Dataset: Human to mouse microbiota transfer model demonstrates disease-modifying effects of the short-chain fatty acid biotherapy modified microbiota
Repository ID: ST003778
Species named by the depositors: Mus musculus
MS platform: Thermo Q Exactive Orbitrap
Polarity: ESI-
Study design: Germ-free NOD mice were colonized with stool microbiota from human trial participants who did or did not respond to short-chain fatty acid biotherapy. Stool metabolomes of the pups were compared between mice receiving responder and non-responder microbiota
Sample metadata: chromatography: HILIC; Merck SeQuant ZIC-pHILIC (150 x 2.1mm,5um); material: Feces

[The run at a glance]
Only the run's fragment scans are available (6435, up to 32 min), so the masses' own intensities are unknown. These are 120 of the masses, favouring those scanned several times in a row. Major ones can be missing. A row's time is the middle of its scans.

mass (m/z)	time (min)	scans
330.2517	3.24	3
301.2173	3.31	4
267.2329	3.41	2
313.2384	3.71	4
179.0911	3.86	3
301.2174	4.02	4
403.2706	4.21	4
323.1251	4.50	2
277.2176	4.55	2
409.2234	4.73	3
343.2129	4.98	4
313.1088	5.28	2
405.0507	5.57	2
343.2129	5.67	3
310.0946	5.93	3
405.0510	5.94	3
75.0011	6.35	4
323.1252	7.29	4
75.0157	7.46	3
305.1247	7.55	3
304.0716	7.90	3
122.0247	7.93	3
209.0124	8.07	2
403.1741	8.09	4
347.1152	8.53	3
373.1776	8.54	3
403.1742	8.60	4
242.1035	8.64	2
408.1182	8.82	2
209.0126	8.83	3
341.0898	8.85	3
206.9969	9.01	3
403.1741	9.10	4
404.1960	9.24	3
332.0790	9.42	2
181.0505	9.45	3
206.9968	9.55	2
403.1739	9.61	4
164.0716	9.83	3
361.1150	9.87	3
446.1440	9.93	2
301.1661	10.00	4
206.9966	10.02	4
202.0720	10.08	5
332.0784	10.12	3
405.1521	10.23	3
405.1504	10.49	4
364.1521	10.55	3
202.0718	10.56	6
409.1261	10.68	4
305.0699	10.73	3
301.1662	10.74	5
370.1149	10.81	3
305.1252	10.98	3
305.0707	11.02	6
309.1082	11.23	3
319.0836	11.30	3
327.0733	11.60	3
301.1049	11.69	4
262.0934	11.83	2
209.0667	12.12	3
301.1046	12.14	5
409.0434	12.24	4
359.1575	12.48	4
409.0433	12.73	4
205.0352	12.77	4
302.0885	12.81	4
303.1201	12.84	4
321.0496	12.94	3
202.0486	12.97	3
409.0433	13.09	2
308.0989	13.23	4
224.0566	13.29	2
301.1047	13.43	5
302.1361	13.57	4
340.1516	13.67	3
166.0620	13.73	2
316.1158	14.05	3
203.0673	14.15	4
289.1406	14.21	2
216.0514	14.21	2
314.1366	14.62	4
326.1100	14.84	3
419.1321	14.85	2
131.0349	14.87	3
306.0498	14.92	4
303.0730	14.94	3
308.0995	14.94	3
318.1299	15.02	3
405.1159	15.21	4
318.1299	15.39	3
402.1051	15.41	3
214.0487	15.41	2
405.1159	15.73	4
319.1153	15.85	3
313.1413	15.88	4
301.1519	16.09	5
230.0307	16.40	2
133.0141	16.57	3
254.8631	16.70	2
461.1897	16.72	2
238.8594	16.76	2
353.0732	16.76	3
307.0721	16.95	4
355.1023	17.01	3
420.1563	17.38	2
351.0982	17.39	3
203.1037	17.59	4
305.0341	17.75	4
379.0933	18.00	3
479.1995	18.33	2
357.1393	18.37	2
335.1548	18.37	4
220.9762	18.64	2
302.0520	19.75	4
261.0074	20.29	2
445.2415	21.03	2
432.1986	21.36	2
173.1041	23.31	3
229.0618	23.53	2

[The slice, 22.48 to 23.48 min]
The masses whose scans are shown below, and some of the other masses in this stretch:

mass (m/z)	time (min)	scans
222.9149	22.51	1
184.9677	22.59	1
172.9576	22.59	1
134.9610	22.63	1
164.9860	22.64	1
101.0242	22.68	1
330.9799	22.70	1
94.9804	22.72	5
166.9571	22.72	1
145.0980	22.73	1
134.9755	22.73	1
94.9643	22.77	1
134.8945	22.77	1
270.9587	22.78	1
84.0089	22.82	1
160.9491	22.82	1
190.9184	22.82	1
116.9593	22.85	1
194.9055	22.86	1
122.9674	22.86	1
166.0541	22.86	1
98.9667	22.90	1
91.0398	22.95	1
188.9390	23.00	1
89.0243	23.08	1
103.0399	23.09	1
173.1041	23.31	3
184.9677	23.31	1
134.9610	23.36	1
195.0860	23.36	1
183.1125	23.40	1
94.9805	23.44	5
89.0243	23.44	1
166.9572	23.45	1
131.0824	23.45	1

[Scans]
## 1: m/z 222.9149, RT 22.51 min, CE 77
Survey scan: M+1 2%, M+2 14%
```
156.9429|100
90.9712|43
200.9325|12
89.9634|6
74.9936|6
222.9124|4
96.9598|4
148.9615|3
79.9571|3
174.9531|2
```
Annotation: Likely inorganic or metal-containing ion. Estimated probability 0.80.

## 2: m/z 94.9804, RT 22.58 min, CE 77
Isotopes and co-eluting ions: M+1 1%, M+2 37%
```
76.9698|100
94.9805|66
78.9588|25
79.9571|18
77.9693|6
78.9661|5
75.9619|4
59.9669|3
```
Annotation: Likely inorganic or metal-containing ion. Estimated probability 0.80.

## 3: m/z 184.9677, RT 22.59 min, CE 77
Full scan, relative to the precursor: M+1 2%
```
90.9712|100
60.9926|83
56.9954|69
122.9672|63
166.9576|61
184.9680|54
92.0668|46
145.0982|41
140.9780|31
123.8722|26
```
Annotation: Likely inorganic or metal-containing ion. Estimated probability 0.80.

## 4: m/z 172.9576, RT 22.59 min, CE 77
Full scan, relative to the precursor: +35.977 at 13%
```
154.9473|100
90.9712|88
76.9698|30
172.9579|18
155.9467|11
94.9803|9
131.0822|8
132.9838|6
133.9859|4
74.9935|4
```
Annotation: Likely inorganic or metal-containing ion. Estimated probability 0.65.

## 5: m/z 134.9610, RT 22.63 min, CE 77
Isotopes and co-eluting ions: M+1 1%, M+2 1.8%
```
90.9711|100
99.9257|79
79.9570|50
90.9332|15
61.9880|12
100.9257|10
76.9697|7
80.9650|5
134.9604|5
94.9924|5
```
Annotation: Likely inorganic or metal-containing ion. Estimated probability 0.80.

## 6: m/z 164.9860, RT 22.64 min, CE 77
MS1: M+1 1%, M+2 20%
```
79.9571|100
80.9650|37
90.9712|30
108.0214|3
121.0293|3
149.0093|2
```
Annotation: Ion C4H5O5S-, likely [M-H]- of C4H6O5S; structure open. Estimated probability 0.81.
Peak formulas, by exact mass: 80.9650 HO3S-

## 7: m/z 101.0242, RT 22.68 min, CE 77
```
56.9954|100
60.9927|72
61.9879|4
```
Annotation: Best ion formula, uncertain: C4H5O3-. The call may need more than this one scan. Much of the strong signal is not assigned to this ion. The spectrum may be mixed.

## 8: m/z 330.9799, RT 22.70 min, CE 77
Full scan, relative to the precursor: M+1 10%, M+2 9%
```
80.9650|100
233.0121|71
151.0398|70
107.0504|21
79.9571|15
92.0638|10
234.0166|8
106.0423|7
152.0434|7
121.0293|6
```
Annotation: Small ions: 107.0504 C7H7O-. Candidate ion formulas, none certain: C8H11O10S2-, score 0.18. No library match.

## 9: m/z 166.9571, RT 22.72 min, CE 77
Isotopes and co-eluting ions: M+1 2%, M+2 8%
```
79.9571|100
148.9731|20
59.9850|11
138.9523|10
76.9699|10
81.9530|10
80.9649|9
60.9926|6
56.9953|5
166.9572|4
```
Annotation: Likely inorganic or metal-containing ion. Estimated probability 0.80.

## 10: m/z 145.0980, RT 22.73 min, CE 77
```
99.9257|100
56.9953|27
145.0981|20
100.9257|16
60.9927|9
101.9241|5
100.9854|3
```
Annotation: Ion C6H13N2O2-, likely [M-H]- of C6H14N2O2; structure open. Much of the strong signal is not assigned to this ion. The spectrum may be mixed.

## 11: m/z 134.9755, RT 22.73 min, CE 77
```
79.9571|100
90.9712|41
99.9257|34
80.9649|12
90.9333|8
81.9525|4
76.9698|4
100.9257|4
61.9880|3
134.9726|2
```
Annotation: Best ion formula, uncertain: C3H3O4S-. Estimated probability 0.78. The spectrum may be mixed.
Peak formulas, by exact mass: 80.9649 HO3S-

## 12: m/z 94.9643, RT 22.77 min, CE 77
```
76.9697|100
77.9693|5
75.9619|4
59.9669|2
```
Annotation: Likely inorganic or metal-containing ion. Estimated probability 0.80. The spectrum may be mixed.

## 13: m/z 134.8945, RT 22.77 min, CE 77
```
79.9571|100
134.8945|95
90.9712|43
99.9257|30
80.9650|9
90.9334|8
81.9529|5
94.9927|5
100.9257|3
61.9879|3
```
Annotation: Likely inorganic or metal-containing ion. Estimated probability 0.80. The spectrum may be mixed.

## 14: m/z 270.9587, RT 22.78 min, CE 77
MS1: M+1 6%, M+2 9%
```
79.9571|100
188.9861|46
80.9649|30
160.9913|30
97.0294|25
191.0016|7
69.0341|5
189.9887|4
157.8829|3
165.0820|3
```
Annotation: Best ion formula, uncertain: C6H7O8S2-. Estimated probability 0.77.
Peak formulas, by exact mass: 191.0016 C6H7O5S- | 188.9861 C6H5O5S- | 160.9913 C5H5O4S- | 97.0294 C5H5O2- | 80.9649 HO3S- | 69.0341 C4H5O-

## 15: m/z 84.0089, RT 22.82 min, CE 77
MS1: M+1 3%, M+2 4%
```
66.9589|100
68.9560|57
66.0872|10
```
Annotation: Best ion formula, uncertain: C3H2NO2-.

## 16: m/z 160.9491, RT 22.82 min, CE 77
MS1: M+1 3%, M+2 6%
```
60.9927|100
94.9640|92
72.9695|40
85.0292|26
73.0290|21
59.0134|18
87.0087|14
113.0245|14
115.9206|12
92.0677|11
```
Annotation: No formula scored well. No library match.

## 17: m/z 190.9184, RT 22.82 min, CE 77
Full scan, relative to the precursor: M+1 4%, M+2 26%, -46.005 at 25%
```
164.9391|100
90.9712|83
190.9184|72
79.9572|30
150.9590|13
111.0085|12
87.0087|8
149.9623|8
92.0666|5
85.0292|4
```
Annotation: Likely inorganic or metal-containing ion. Estimated probability 0.80.

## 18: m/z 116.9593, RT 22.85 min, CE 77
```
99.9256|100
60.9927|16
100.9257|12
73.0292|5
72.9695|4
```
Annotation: Likely inorganic or metal-containing ion. Estimated probability 0.80. The spectrum may be mixed.

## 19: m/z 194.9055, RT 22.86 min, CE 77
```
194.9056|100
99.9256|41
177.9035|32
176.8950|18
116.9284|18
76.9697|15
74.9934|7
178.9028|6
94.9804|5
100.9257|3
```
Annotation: Likely inorganic or metal-containing ion. Estimated probability 0.80.

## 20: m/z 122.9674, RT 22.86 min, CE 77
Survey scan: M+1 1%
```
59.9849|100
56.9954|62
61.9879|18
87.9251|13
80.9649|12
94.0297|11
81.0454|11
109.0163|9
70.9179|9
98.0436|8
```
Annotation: No formula scored well. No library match.

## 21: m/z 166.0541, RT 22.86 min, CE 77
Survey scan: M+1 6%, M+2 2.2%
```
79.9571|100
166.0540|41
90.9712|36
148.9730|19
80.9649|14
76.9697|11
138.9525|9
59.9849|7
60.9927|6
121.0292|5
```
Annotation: Ion C5H12NO3S-, likely [M-H]- of C5H13NO3S; structure open. Estimated probability 0.84. Likely class: Organic sulfonic acids and derivatives.
Peak formulas, by exact mass: 166.0540 C5H12NO3S- precursor | 80.9649 HO3S- | 76.9697 CHO2S- | 60.9927 CHO3-
Ranked candidates for C5H13NO3S [M-H]-: 2-(propylamino)ethanesulfonic acid, CCCNCCS(=O)(=O)O: 0.11 | 2-(propan-2-ylamino)ethanesulfonic acid, CC(C)NCCS(=O)(=O)O: 0.04 | other: 0.85

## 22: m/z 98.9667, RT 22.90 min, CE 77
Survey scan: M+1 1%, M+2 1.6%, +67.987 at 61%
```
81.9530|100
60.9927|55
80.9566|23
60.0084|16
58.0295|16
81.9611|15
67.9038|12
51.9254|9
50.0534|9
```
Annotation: Likely inorganic or metal-containing ion. Estimated probability 0.80.

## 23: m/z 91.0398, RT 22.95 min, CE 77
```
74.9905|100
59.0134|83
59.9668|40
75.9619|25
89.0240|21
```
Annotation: Ion C3H7O3-, likely [M-H]- of C3H8O3; structure open. The spectrum may be mixed.

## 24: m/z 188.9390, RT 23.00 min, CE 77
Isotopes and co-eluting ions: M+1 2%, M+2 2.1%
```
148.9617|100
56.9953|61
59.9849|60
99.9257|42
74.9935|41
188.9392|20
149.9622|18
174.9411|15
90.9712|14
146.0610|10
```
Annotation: Likely inorganic or metal-containing ion. Estimated probability 0.80.

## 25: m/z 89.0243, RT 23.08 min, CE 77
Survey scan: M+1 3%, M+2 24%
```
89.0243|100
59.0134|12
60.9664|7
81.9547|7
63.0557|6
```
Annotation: Ion C3H5O3-, likely [M-H]- of C3H6O3; structure open.

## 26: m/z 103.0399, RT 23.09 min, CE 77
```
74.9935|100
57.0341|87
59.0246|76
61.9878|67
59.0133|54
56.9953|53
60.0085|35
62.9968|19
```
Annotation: Ion formula C4H7O3-; adduct and structure open. Much of the strong signal is not assigned to this ion. The spectrum may be mixed.

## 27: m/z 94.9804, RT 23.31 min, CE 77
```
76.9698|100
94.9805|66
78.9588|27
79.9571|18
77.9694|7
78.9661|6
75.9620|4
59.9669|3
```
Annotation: Likely inorganic or metal-containing ion. Estimated probability 0.80.

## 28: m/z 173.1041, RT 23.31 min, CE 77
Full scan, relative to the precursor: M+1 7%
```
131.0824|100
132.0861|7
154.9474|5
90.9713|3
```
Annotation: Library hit: Arginine; C6H14N4O2; [M-H]-; N=C(N)NCCCC(N)C(=O)O. Belongs to Organic acids and derivatives > Carboxylic acids and derivatives.
Peak formulas, by exact mass: 131.0824 C5H11N2O2-

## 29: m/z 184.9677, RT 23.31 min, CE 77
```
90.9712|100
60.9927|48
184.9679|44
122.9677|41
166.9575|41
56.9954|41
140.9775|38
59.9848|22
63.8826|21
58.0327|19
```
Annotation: Likely inorganic or metal-containing ion. Estimated probability 0.80.

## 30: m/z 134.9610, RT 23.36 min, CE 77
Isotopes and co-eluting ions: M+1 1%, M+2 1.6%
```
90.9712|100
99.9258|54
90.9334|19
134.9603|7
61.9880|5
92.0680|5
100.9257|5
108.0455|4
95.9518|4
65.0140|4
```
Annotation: Likely inorganic or metal-containing ion. Estimated probability 0.80.

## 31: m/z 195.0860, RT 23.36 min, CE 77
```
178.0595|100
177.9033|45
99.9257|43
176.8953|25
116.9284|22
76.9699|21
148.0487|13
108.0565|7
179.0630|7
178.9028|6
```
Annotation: Comes out with scan 28, and together they fit one molecule, C6H14N4O2, as [M-H]- there and [M+Na-2H]- here. So this ion is probably C6H12N4NaO2-.

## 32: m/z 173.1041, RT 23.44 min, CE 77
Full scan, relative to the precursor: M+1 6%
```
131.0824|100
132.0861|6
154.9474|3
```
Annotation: Arginine, C6H14N4O2, [M-H]-, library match (level 2). SMILES N=C(N)NCCCC(N)C(=O)O. Compound class: Organic acids and derivatives > Carboxylic acids and derivatives.
Peak formulas, by exact mass: 131.0824 C5H11N2O2-

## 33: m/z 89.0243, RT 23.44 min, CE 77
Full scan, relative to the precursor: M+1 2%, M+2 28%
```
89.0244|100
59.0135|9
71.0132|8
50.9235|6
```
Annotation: Ion C3H5O3-, likely [M-H]- of C3H6O3; structure open. Estimated probability 0.88.
Peak formulas, by exact mass: 89.0244 C3H5O3- precursor | 71.0132 C3H3O2- | 59.0135 C2H3O2-
Ranked candidates for C3H6O3 [M-H]-: 2-(hydroxymethyl)oxiran-2-ol, OCC1(O)CO1: 0.28 | Glyceraldehyde, O=CC(O)CO: 0.14 | 3-hydroxypropionic acid, O=C(O)CCO: 0.08 | Dihydroxyacetone, O=C(CO)CO: 0.06 | other: 0.44

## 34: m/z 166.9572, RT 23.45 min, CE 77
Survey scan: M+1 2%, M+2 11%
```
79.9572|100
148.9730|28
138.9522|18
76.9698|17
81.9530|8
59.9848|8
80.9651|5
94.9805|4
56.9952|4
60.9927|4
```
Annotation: Likely inorganic or metal-containing ion. Estimated probability 0.80.

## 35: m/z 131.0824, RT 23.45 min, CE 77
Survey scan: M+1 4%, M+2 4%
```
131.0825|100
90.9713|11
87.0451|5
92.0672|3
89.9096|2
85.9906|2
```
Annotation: Ion C5H11N2O2-, likely [M-H]- of C5H12N2O2; structure open.

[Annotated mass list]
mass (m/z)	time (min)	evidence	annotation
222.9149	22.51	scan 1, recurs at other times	probably an inorganic or metal-containing ion (perhaps background, or a peak's tail)
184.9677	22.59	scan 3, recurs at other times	probably an inorganic or metal-containing ion (perhaps background, or a peak's tail)
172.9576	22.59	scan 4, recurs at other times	probably an inorganic or metal-containing ion (perhaps background, or a peak's tail)
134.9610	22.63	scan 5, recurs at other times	probably an inorganic or metal-containing ion (perhaps background, or a peak's tail)
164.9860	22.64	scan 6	probably C4H6O5S [M-H]-
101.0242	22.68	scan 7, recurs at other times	tentatively C4H5O3- (the spectrum may be mixed) (perhaps background, or a peak's tail)
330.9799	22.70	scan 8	unknown
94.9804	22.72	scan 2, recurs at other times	probably an inorganic or metal-containing ion (perhaps background, or a peak's tail)
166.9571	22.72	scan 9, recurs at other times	probably an inorganic or metal-containing ion (perhaps background, or a peak's tail)
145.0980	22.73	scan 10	probably C6H14N2O2 [M-H]- (the spectrum may be mixed)
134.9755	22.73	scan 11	tentatively C3H3O4S- (the spectrum may be mixed)
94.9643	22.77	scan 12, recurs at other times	probably an inorganic or metal-containing ion (perhaps background, or a peak's tail)
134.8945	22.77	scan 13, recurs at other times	probably an inorganic or metal-containing ion (perhaps background, or a peak's tail)
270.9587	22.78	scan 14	tentatively C6H7O8S2-
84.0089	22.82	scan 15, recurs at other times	tentatively C3H2NO2- (perhaps background, or a peak's tail)
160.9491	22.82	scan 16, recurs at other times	unknown (perhaps background, or a peak's tail)
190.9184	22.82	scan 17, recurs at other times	probably an inorganic or metal-containing ion (perhaps background, or a peak's tail)
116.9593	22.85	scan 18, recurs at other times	probably an inorganic or metal-containing ion (perhaps background, or a peak's tail)
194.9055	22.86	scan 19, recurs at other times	probably an inorganic or metal-containing ion (perhaps background, or a peak's tail)
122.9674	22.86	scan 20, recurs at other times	unknown (perhaps background, or a peak's tail)
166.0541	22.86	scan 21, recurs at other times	probably C5H13NO3S [M-H]- (perhaps background, or a peak's tail)
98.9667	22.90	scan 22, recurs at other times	probably an inorganic or metal-containing ion (perhaps background, or a peak's tail)
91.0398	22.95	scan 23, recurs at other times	probably C3H8O3 [M-H]- (the spectrum may be mixed) (perhaps background, or a peak's tail)
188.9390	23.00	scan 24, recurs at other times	probably an inorganic or metal-containing ion (perhaps background, or a peak's tail)
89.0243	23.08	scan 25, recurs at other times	probably C3H6O3 [M-H]- (perhaps background, or a peak's tail)
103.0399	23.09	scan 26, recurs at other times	probably C4H7O3- (the spectrum may be mixed) (perhaps background, or a peak's tail)
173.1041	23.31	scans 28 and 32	putatively Arginine, C6H14N4O2 [M-H]-
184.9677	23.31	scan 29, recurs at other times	probably an inorganic or metal-containing ion (perhaps background, or a peak's tail)
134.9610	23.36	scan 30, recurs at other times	probably an inorganic or metal-containing ion (perhaps background, or a peak's tail)
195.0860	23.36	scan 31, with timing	probably [M+Na-2H]- of the molecule that gives 173.1041 (putatively Arginine)
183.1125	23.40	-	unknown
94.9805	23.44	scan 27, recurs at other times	probably an inorganic or metal-containing ion (perhaps background, or a peak's tail)
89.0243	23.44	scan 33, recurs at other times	probably C3H6O3 [M-H]- (perhaps background, or a peak's tail)
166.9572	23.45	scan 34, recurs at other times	probably an inorganic or metal-containing ion (perhaps background, or a peak's tail)
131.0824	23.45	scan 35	probably C5H12N2O2 [M-H]-

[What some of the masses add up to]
- At 23.31 min, 2 masses probably come from one molecule, putatively Arginine (C6H14N4O2): 173.1041 [M-H]- and 195.0860 [M+Na-2H]-.